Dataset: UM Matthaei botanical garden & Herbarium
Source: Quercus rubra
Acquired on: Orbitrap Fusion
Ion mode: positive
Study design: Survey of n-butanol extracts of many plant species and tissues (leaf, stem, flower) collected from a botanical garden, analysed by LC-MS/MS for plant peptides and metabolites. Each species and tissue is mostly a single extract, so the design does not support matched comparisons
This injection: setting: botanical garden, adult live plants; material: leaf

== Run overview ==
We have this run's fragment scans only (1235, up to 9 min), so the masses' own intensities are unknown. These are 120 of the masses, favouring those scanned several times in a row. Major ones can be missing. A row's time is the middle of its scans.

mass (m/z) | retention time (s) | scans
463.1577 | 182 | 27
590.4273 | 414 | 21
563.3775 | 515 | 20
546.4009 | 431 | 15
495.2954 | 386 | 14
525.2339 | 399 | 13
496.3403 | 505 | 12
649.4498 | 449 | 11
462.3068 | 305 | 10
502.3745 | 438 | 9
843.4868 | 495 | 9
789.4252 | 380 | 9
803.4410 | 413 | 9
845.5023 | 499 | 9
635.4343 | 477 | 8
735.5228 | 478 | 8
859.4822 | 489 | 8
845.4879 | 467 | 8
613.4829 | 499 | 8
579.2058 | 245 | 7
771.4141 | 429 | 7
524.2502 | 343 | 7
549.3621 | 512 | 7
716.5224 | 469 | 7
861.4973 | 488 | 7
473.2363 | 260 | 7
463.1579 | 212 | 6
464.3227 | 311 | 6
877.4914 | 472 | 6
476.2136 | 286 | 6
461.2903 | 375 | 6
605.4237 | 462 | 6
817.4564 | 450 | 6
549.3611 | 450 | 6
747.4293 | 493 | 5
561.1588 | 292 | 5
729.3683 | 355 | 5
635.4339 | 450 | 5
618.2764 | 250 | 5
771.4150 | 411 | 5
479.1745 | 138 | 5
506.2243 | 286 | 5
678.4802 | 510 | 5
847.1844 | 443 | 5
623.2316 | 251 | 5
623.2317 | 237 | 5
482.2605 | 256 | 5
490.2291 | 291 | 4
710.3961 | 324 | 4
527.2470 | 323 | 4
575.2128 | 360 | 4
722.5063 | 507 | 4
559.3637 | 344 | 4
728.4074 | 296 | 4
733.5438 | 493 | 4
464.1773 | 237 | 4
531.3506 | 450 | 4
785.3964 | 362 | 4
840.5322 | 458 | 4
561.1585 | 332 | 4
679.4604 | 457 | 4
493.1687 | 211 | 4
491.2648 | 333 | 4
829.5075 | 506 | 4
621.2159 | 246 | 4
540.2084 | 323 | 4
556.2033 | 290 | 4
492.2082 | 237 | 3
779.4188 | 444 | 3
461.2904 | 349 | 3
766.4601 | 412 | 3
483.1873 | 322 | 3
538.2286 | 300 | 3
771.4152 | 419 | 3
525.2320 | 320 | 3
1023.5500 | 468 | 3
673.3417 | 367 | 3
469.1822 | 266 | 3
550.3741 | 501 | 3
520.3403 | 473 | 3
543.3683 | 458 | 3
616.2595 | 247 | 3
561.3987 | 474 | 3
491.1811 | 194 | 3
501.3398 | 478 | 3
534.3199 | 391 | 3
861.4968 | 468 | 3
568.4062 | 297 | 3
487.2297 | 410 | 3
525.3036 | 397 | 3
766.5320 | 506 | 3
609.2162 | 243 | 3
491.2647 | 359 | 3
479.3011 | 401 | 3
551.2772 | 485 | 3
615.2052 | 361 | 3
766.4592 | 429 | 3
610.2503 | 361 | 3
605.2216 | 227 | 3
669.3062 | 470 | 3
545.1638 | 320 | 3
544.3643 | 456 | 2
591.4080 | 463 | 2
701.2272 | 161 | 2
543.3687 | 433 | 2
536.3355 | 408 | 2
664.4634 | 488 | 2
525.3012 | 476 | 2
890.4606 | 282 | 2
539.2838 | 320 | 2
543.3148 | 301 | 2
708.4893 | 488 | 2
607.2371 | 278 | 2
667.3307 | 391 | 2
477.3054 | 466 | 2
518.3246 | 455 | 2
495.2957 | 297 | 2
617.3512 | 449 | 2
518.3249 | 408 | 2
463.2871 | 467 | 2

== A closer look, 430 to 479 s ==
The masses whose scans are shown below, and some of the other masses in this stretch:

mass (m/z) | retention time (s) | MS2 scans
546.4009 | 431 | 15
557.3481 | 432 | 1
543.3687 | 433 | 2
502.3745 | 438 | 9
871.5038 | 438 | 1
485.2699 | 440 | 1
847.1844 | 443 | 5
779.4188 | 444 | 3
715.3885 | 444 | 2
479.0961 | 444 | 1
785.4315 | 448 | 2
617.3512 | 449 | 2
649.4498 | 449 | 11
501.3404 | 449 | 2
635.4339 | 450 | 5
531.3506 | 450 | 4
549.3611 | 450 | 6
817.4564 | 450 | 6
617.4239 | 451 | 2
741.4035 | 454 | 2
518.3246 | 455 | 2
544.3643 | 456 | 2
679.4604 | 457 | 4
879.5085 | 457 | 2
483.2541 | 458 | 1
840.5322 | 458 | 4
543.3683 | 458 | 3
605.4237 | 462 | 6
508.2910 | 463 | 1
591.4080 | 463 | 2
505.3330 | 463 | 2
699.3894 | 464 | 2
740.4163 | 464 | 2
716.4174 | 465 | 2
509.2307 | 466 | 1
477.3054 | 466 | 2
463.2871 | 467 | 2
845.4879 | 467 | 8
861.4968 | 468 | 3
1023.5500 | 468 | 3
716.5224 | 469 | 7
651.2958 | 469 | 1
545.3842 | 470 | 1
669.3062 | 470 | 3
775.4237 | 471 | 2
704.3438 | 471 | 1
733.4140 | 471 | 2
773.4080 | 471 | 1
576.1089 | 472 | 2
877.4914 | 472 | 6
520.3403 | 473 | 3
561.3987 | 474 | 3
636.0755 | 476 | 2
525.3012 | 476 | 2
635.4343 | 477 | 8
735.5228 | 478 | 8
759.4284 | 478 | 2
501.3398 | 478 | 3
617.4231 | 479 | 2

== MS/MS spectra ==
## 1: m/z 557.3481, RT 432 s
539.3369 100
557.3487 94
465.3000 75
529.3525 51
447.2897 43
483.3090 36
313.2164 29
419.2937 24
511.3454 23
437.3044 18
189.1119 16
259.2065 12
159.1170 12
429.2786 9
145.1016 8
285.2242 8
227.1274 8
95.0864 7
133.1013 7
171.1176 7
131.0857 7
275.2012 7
Tentative composition C33H49O7+. (p = 0.86).
Annotated peaks: m/z 557.3487 precursor | m/z 539.3369 C33H47O6+ | m/z 529.3525 C32H49O6+ | m/z 483.3090 C30H43O5+ | m/z 465.3000 C30H41O4+ | m/z 447.2897 C30H39O3+ | m/z 437.3044 C29H41O3+ | m/z 429.2786 C30H37O2+ | m/z 419.2937 C29H39O2+ | m/z 313.2164 C21H29O2+ | m/z 275.2012 C18H27O2+ | m/z 259.2065 C18H27O+ | m/z 227.1274 C12H19O4+ | m/z 189.1119 C9H17O4+ | m/z 171.1176 C13H15+ | m/z 159.1170 C12H15+ | m/z 145.1016 C11H13+ | m/z 133.1013 C10H13+ | m/z 131.0857 C10H11+ | m/z 95.0864 C7H11+

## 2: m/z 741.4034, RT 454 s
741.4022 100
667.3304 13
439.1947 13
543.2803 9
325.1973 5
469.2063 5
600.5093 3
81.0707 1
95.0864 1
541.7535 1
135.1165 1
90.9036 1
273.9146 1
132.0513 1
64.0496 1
Small ions: 135.1165 C10H15+, 95.0864 C7H11+, 81.0707 C6H9+. Tentative formulas, best first: C36H62NaO14+ 0.37. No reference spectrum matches.

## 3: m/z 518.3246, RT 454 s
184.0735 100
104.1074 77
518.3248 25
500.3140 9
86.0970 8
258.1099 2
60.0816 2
Lipid: LPC 18:3 (C26H48NO7P, [M+H]+). The chain is known only by its carbons and double bonds.
Annotated peaks: m/z 518.3248 precursor | m/z 500.3140 C26H47NO6P+ | m/z 184.0735 C5H15NO4P+ | m/z 104.1074 C5H14NO+ | m/z 86.0970 C5H12N+

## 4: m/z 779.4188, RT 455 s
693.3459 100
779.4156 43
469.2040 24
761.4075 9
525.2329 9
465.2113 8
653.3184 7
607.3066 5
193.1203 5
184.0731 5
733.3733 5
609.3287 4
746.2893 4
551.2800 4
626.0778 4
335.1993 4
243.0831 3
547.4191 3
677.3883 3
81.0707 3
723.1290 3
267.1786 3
Ion C39H64NaO14+, likely [M+Na]+ of C39H64O14; structure open. (p = 0.82).
Annotated peaks: m/z 779.4156 precursor | m/z 761.4075 C39H62NaO13+ | m/z 609.3287 C32H49O11+ | m/z 607.3066 C30H48NaO11+ | m/z 469.2040 C21H34NaO10+ | m/z 193.1203 C10H18NaO2+

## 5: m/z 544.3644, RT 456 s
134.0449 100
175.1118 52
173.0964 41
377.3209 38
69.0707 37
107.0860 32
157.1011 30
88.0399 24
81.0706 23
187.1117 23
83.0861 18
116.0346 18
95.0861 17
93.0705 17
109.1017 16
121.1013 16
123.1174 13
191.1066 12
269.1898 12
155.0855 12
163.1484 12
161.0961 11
Ion C32H50NO6+, likely [M+H]+ of C32H49NO6; structure open. (p = 0.91).
Annotated peaks: m/z 377.3209 C28H41+ | m/z 269.1898 C19H25O+ | m/z 191.1066 C12H15O2+ | m/z 187.1117 C13H15O+ | m/z 175.1118 C12H15O+ | m/z 173.0964 C12H13O+ | m/z 163.1484 C12H19+ | m/z 161.0961 C11H13O+ | m/z 157.1011 C12H13+ | m/z 155.0855 C12H11+ | m/z 134.0449 C4H8NO4+ | m/z 123.1174 C9H15+ | m/z 121.1013 C9H13+ | m/z 116.0346 C4H6NO3+ | m/z 109.1017 C8H13+ | m/z 107.0860 C8H11+ | m/z 95.0861 C7H11+ | m/z 93.0705 C7H9+ | m/z 88.0399 C3H6NO2+ | m/z 83.0861 C6H11+ | m/z 81.0706 C6H9+ | m/z 69.0707 C5H9+

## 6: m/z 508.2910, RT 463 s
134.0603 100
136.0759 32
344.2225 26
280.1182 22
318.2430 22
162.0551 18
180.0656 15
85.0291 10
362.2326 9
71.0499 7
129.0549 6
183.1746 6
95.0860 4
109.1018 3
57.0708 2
Ion C27H42NO8+, likely [M+H]+ of C27H41NO8; structure open. (p = 0.93).
Ranked candidates for C27H41NO8 [M+H]+: CCCCCCCCCCCC(=O)NC(=Cc1ccc(OC2OC(C)C(O)C(O)C2O)cc1)C(=O)O (in silico), p=0.19 | none of these, p=0.81
Annotated peaks: m/z 362.2326 C21H32NO4+ | m/z 344.2225 C21H30NO3+ | m/z 318.2430 C20H32NO2+ | m/z 280.1182 C14H18NO5+ | m/z 183.1746 C12H23O+ | m/z 180.0656 C9H10NO3+ | m/z 162.0551 C9H8NO2+ | m/z 136.0759 C8H10NO+ | m/z 134.0603 C8H8NO+ | m/z 129.0549 C6H9O3+ | m/z 85.0291 C4H5O2+ | m/z 71.0499 C4H7O+

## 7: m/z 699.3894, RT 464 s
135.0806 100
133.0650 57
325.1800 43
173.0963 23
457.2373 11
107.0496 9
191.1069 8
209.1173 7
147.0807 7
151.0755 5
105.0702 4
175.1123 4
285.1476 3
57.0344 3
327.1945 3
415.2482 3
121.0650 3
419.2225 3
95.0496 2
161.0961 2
[M+H]+ of C43H54O8; a weak lead is CCCCOCC(O)COc1ccc(C(C)(C)c2ccc(OCC(O)COc3ccc(C(C)(C)c4ccc(OCC5CO5)cc4)cc3)cc2)cc1 or something close to it. (p = 0.52). Likely class: Benzene and substituted derivatives.
Ranked candidates for C43H54O8 [M+H]+: CCCCOCC(O)COc1ccc(C(C)(C)c2ccc(OCC(O)COc3ccc(C(C)(C)c4ccc(OCC5CO5)cc4)cc3)cc2)cc1, p=0.40 | CC(C)COCC(O)COc1ccc(C(C)(C)c2ccc(OCC(O)COc3ccc(C(C)(C)c4ccc(OCC5CO5)cc4)cc3)cc2)cc1, p=0.12 | none of these, p=0.48
Annotated peaks: m/z 457.2373 C30H33O4+ | m/z 325.1800 C21H25O3+ | m/z 209.1173 C12H17O3+ | m/z 191.1069 C12H15O2+ | m/z 173.0963 C12H13O+ | m/z 151.0755 C9H11O2+ | m/z 147.0807 C10H11O+ | m/z 135.0806 C9H11O+ | m/z 133.0650 C9H9O+ | m/z 107.0496 C7H7O+ | m/z 105.0702 C8H9+

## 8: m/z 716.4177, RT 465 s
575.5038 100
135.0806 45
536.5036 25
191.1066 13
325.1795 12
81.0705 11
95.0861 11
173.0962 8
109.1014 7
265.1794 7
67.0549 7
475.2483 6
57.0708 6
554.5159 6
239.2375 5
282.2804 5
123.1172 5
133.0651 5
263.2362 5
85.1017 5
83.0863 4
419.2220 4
Appears at about the same time as scan 7, and the two masses fit one molecule, C43H54O8, as [M+H]+ there and [M+NH4]+ here. The ion is then C43H58NO8+.

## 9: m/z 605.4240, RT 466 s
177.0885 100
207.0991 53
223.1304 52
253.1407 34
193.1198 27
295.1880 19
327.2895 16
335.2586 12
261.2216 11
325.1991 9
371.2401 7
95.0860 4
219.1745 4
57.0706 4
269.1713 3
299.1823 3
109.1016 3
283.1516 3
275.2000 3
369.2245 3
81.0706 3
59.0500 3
[M+Na]+ of C30H62O10; a weak lead is Polidocanol, CCCCCCCCCCCCOCCOCCOCCOCCOCCOCCOCCOCCOCCO or something close to it. This ion alone may not settle the call. (p = 0.52).
Annotated peaks: m/z 371.2401 C18H36NaO6+ | m/z 327.2895 C20H39O3+ | m/z 261.2216 C18H29O+ | m/z 95.0860 C7H11+

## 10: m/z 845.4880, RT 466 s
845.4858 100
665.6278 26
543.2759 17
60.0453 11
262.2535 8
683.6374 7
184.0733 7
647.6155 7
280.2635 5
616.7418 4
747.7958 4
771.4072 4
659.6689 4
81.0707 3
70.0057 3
Small ions: 81.0707 C6H9+, 60.0453 C2H6NO+. No formula scored well. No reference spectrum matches.

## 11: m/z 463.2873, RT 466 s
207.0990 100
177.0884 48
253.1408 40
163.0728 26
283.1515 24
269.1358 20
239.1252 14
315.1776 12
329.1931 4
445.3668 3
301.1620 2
Tentative composition C19H39N6O7+. (p = 0.58).
Annotated peaks: m/z 315.1776 C12H23N6O4+ | m/z 283.1515 C10H23N2O7+ | m/z 269.1358 C9H21N2O7+ | m/z 207.0990 C8H11N6O+ | m/z 177.0884 C7H9N6+ | m/z 163.0728 C6H7N6+

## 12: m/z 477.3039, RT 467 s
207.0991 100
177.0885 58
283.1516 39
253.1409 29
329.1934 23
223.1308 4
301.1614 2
No formula scored well. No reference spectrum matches.

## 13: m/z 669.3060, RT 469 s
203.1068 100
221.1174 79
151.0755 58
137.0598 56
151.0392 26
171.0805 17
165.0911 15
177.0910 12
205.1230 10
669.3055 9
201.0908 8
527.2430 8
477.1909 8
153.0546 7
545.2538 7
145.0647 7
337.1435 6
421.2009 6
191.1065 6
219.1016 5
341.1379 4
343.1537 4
Tentative formulas, best first: C40H45O9+ 0.44. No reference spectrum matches.

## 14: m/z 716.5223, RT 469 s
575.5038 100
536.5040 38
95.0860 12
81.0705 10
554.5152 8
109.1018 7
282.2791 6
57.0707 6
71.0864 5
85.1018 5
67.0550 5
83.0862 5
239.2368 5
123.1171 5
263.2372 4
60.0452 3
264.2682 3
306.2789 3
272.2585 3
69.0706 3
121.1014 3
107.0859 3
phosphatidylethanolamine; PE 34:2; C39H74NO8P; [M+H]+.
Annotated peaks: m/z 575.5038 C37H67O4+ | m/z 554.5152 C34H68NO4+ | m/z 536.5040 C34H66NO3+ | m/z 282.2791 C18H36NO+ | m/z 263.2372 C18H31O+ | m/z 239.2368 C16H31O+ | m/z 123.1171 C9H15+ | m/z 109.1018 C8H13+ | m/z 95.0860 C7H11+ | m/z 85.1018 C6H13+ | m/z 83.0862 C6H11+ | m/z 81.0705 C6H9+ | m/z 71.0864 C5H11+ | m/z 67.0550 C5H7+ | m/z 57.0707 C4H9+

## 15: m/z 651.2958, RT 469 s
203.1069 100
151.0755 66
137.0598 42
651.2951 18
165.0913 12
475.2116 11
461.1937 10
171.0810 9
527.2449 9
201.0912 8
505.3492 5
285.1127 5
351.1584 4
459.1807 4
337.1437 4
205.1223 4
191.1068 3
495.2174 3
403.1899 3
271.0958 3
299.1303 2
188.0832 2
Tentative formulas, best first: C40H43O8+ 0.41. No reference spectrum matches.

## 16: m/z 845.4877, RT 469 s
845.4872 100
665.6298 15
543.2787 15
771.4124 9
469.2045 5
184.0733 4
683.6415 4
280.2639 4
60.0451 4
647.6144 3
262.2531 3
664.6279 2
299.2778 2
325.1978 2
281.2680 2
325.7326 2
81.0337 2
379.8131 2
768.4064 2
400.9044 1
Small ions: 81.0337 C5H5O+, 60.0451 C2H6NO+. No formula scored well. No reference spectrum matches.

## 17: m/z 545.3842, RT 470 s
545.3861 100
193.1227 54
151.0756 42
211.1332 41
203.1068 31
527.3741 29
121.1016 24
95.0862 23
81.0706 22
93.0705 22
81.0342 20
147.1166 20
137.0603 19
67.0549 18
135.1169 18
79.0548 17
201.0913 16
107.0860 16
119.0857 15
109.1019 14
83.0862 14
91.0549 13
Composition C33H53O6+; not identified further. (p = 0.94).
Annotated peaks: m/z 545.3861 precursor | m/z 527.3741 C33H51O5+ | m/z 211.1332 C12H19O3+ | m/z 203.1068 C13H15O2+ | m/z 201.0913 C13H13O2+ | m/z 193.1227 C12H17O2+ | m/z 151.0756 C9H11O2+ | m/z 147.1166 C11H15+ | m/z 137.0603 C8H9O2+ | m/z 135.1169 C10H15+ | m/z 121.1016 C9H13+ | m/z 119.0857 C9H11+ | m/z 109.1019 C8H13+ | m/z 107.0860 C8H11+ | m/z 95.0862 C7H11+ | m/z 93.0705 C7H9+ | m/z 91.0549 C7H7+ | m/z 83.0862 C6H11+ | m/z 81.0706 C6H9+ | m/z 81.0342 C5H5O+ | m/z 79.0548 C6H7+ | m/z 67.0549 C5H7+

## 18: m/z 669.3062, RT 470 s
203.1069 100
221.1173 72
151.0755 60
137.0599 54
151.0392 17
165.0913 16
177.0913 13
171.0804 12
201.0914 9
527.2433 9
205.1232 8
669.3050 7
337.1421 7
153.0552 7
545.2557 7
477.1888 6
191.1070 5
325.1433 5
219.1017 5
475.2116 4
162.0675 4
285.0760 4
Small ions: 153.0552 C8H9O3+. Tentative formulas, best first: C40H45O9+ 0.43. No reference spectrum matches.

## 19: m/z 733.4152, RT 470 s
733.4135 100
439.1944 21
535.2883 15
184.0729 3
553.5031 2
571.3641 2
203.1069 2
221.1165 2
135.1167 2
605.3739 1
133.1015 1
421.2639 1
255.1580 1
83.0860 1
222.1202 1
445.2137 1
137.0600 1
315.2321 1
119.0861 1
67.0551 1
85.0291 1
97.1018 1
Tentative composition C40H61O12+. This scan alone may not settle the call. (p = 0.60).
Annotated peaks: m/z 733.4135 precursor | m/z 571.3641 C34H51O7+ | m/z 535.2883 C29H43O9+ | m/z 439.1944 C22H31O9+ | m/z 315.2321 C21H31O2+ | m/z 221.1165 C13H17O3+ | m/z 203.1069 C13H15O2+ | m/z 137.0600 C8H9O2+ | m/z 135.1167 C10H15+ | m/z 133.1015 C10H13+ | m/z 119.0861 C9H11+ | m/z 97.1018 C7H13+ | m/z 85.0291 C4H5O2+ | m/z 83.0860 C6H11+ | m/z 67.0551 C5H7+

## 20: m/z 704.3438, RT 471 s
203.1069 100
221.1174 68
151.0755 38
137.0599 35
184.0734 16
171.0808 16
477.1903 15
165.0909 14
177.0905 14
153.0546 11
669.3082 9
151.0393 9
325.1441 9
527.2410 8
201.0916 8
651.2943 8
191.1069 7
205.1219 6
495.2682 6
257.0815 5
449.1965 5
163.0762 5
Tentative formulas, best first: C40H50NO10+ 0.40. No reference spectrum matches.

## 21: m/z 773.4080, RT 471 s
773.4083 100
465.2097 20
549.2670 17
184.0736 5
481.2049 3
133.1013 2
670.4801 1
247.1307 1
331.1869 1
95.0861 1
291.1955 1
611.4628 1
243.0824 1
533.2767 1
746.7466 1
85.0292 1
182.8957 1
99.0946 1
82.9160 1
Tentative composition C40H62NaO13+. (p = 0.56).
Annotated peaks: m/z 773.4083 precursor | m/z 549.2670 C27H42NaO10+ | m/z 533.2767 C29H41O9+ | m/z 465.2097 C22H34NaO9+ | m/z 331.1869 C18H28NaO4+ | m/z 291.1955 C18H27O3+ | m/z 247.1307 C13H20NaO3+ | m/z 133.1013 C10H13+ | m/z 95.0861 C7H11+ | m/z 85.0292 C4H5O2+

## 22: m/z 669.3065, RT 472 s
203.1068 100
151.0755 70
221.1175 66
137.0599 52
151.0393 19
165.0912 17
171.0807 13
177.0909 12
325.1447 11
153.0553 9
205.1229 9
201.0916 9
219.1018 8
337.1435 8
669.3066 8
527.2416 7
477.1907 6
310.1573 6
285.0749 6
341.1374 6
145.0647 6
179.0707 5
Tentative formulas, best first: C40H45O9+ 0.69. Top candidate: [M+H]+ of C40H44O9. If C40H45O9+: fragment formulas: 527.2416 C33H35O6+, 477.1907 C28H29O7+, 341.1374 C20H21O5+, 337.1435 C21H21O4+, 325.1447 C20H21O4+, 285.0749 C16H13O5+, 221.1175 C13H17O3+, 219.1018 C13H15O3+, 205.1229 C13H17O2+, 203.1068 C13H15O2+, 201.0916 C13H13O2+, 179.0707 C10H11O3+, 177.0909 C11H13O2+, 171.0807 C12H11O+, 165.0912 C10H13O2+, 153.0553 C8H9O3+, 151.0755 C9H11O2+, 151.0393 C8H7O3+, 145.0647 C10H9O+, 137.0599 C8H9O2+. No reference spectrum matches.

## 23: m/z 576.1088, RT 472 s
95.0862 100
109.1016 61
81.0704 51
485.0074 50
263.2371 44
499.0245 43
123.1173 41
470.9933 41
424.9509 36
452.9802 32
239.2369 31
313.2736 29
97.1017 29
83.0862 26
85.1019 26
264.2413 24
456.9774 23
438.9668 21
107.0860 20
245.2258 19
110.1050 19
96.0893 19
Small ions: 123.1173 C9H15+, 109.1016 C8H13+, 107.0860 C8H11+, 97.1017 C7H13+, 95.0862 C7H11+, 85.1019 C6H13+, 83.0862 C6H11+, 81.0704 C6H9+. No formula scored well. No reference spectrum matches.

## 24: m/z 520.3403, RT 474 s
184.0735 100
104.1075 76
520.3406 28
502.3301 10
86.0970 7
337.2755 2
Fragments are those of a lysophosphatidylcholine. Mass fits LPC 18:2, C26H50NO7P, as [M+H]+.
Annotated peaks: m/z 520.3406 precursor | m/z 502.3301 C26H49NO6P+ | m/z 184.0735 C5H15NO4P+ | m/z 104.1075 C5H14NO+ | m/z 86.0970 C5H12N+

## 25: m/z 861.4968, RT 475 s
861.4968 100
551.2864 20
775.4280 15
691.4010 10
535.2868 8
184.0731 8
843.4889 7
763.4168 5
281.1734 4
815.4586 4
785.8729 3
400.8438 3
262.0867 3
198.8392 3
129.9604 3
Mass differences fit H2O to 843.4889, C2H6O to 815.4586. No formula scored well. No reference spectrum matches.

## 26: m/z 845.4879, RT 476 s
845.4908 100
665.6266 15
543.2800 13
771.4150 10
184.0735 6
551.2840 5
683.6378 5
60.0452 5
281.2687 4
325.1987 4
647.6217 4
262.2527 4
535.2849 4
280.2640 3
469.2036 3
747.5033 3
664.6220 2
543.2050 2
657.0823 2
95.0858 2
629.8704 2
Small ions: 95.0858 C7H11+, 60.0452 C2H6NO+. No formula scored well. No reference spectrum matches.

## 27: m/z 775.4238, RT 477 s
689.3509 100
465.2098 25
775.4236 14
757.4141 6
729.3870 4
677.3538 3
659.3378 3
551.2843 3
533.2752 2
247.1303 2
Ion C40H64NaO13+, likely [M+Na]+ of C40H64O13; structure open. (p = 0.73).
Annotated peaks: m/z 775.4236 precursor | m/z 757.4141 C40H62NaO12+ | m/z 465.2098 C22H34NaO9+

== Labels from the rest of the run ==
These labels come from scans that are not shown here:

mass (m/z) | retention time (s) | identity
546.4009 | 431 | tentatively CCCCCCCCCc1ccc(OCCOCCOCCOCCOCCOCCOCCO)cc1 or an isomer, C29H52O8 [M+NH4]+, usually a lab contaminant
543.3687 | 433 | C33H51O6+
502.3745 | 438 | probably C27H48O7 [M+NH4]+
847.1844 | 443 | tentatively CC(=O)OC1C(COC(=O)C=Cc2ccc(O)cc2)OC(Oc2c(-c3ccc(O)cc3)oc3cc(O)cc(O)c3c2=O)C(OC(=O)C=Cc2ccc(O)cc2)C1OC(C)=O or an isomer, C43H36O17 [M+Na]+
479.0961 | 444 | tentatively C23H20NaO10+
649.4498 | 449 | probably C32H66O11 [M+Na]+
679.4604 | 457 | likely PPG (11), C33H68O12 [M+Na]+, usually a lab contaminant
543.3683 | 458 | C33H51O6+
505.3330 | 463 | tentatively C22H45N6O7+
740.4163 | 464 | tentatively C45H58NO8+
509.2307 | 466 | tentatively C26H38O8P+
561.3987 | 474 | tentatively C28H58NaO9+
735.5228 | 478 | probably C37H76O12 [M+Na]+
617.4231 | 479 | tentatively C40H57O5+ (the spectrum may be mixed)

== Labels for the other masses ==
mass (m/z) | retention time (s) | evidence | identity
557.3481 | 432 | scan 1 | tentatively C33H49O7+
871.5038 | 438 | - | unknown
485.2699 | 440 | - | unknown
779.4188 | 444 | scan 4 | probably C39H64O14 [M+Na]+
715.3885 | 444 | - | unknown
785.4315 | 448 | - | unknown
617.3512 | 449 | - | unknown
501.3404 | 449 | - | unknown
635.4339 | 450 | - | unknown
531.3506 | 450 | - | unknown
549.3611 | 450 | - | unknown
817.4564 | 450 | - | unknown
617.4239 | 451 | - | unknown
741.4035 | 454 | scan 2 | unknown
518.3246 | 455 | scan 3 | LPC 18:3, C26H48NO7P [M+H]+
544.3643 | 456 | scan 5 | probably C32H49NO6 [M+H]+
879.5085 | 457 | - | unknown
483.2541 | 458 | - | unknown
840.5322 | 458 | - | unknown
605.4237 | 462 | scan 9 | tentatively Polidocanol or an isomer, C30H62O10 [M+Na]+, usually a lab contaminant
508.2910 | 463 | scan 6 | probably C27H41NO8 [M+H]+
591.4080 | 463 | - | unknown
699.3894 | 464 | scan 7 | tentatively CCCCOCC(O)COc1ccc(C(C)(C)c2ccc(OCC(O)COc3ccc(C(C)(C)c4ccc(OCC5CO5)cc4)cc3)cc2)cc1 or an isomer, C43H54O8 [M+H]+
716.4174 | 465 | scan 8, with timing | probably [M+NH4]+ of the molecule that gives 699.3894 (C43H54O8)
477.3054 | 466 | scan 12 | unknown
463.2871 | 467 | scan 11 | tentatively C19H39N6O7+
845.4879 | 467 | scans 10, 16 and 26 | unknown
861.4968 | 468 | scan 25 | unknown
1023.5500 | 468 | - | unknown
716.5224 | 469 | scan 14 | PE 34:2, C39H74NO8P [M+H]+
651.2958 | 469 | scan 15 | unknown
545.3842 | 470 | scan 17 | C33H53O6+
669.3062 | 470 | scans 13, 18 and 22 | unknown
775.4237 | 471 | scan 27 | probably C40H64O13 [M+Na]+
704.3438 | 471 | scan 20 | unknown
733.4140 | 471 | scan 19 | tentatively C40H61O12+
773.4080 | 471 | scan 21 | tentatively C40H62NaO13+
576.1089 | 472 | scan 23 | unknown
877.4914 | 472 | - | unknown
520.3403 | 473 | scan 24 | LPC 18:2, C26H50NO7P [M+H]+
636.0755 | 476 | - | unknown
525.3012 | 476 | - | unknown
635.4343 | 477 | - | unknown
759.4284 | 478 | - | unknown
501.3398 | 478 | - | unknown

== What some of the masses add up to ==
- At 464 s, 2 masses probably come from one molecule, tentatively CCCCOCC(O)COc1ccc(C(C)(C)c2ccc(OCC(O)COc3ccc(C(C)(C)c4ccc(OCC5CO5)cc4)cc3)cc2)cc1 or an isomer (C43H54O8): 699.3894 [M+H]+ and 716.4174 [M+NH4]+.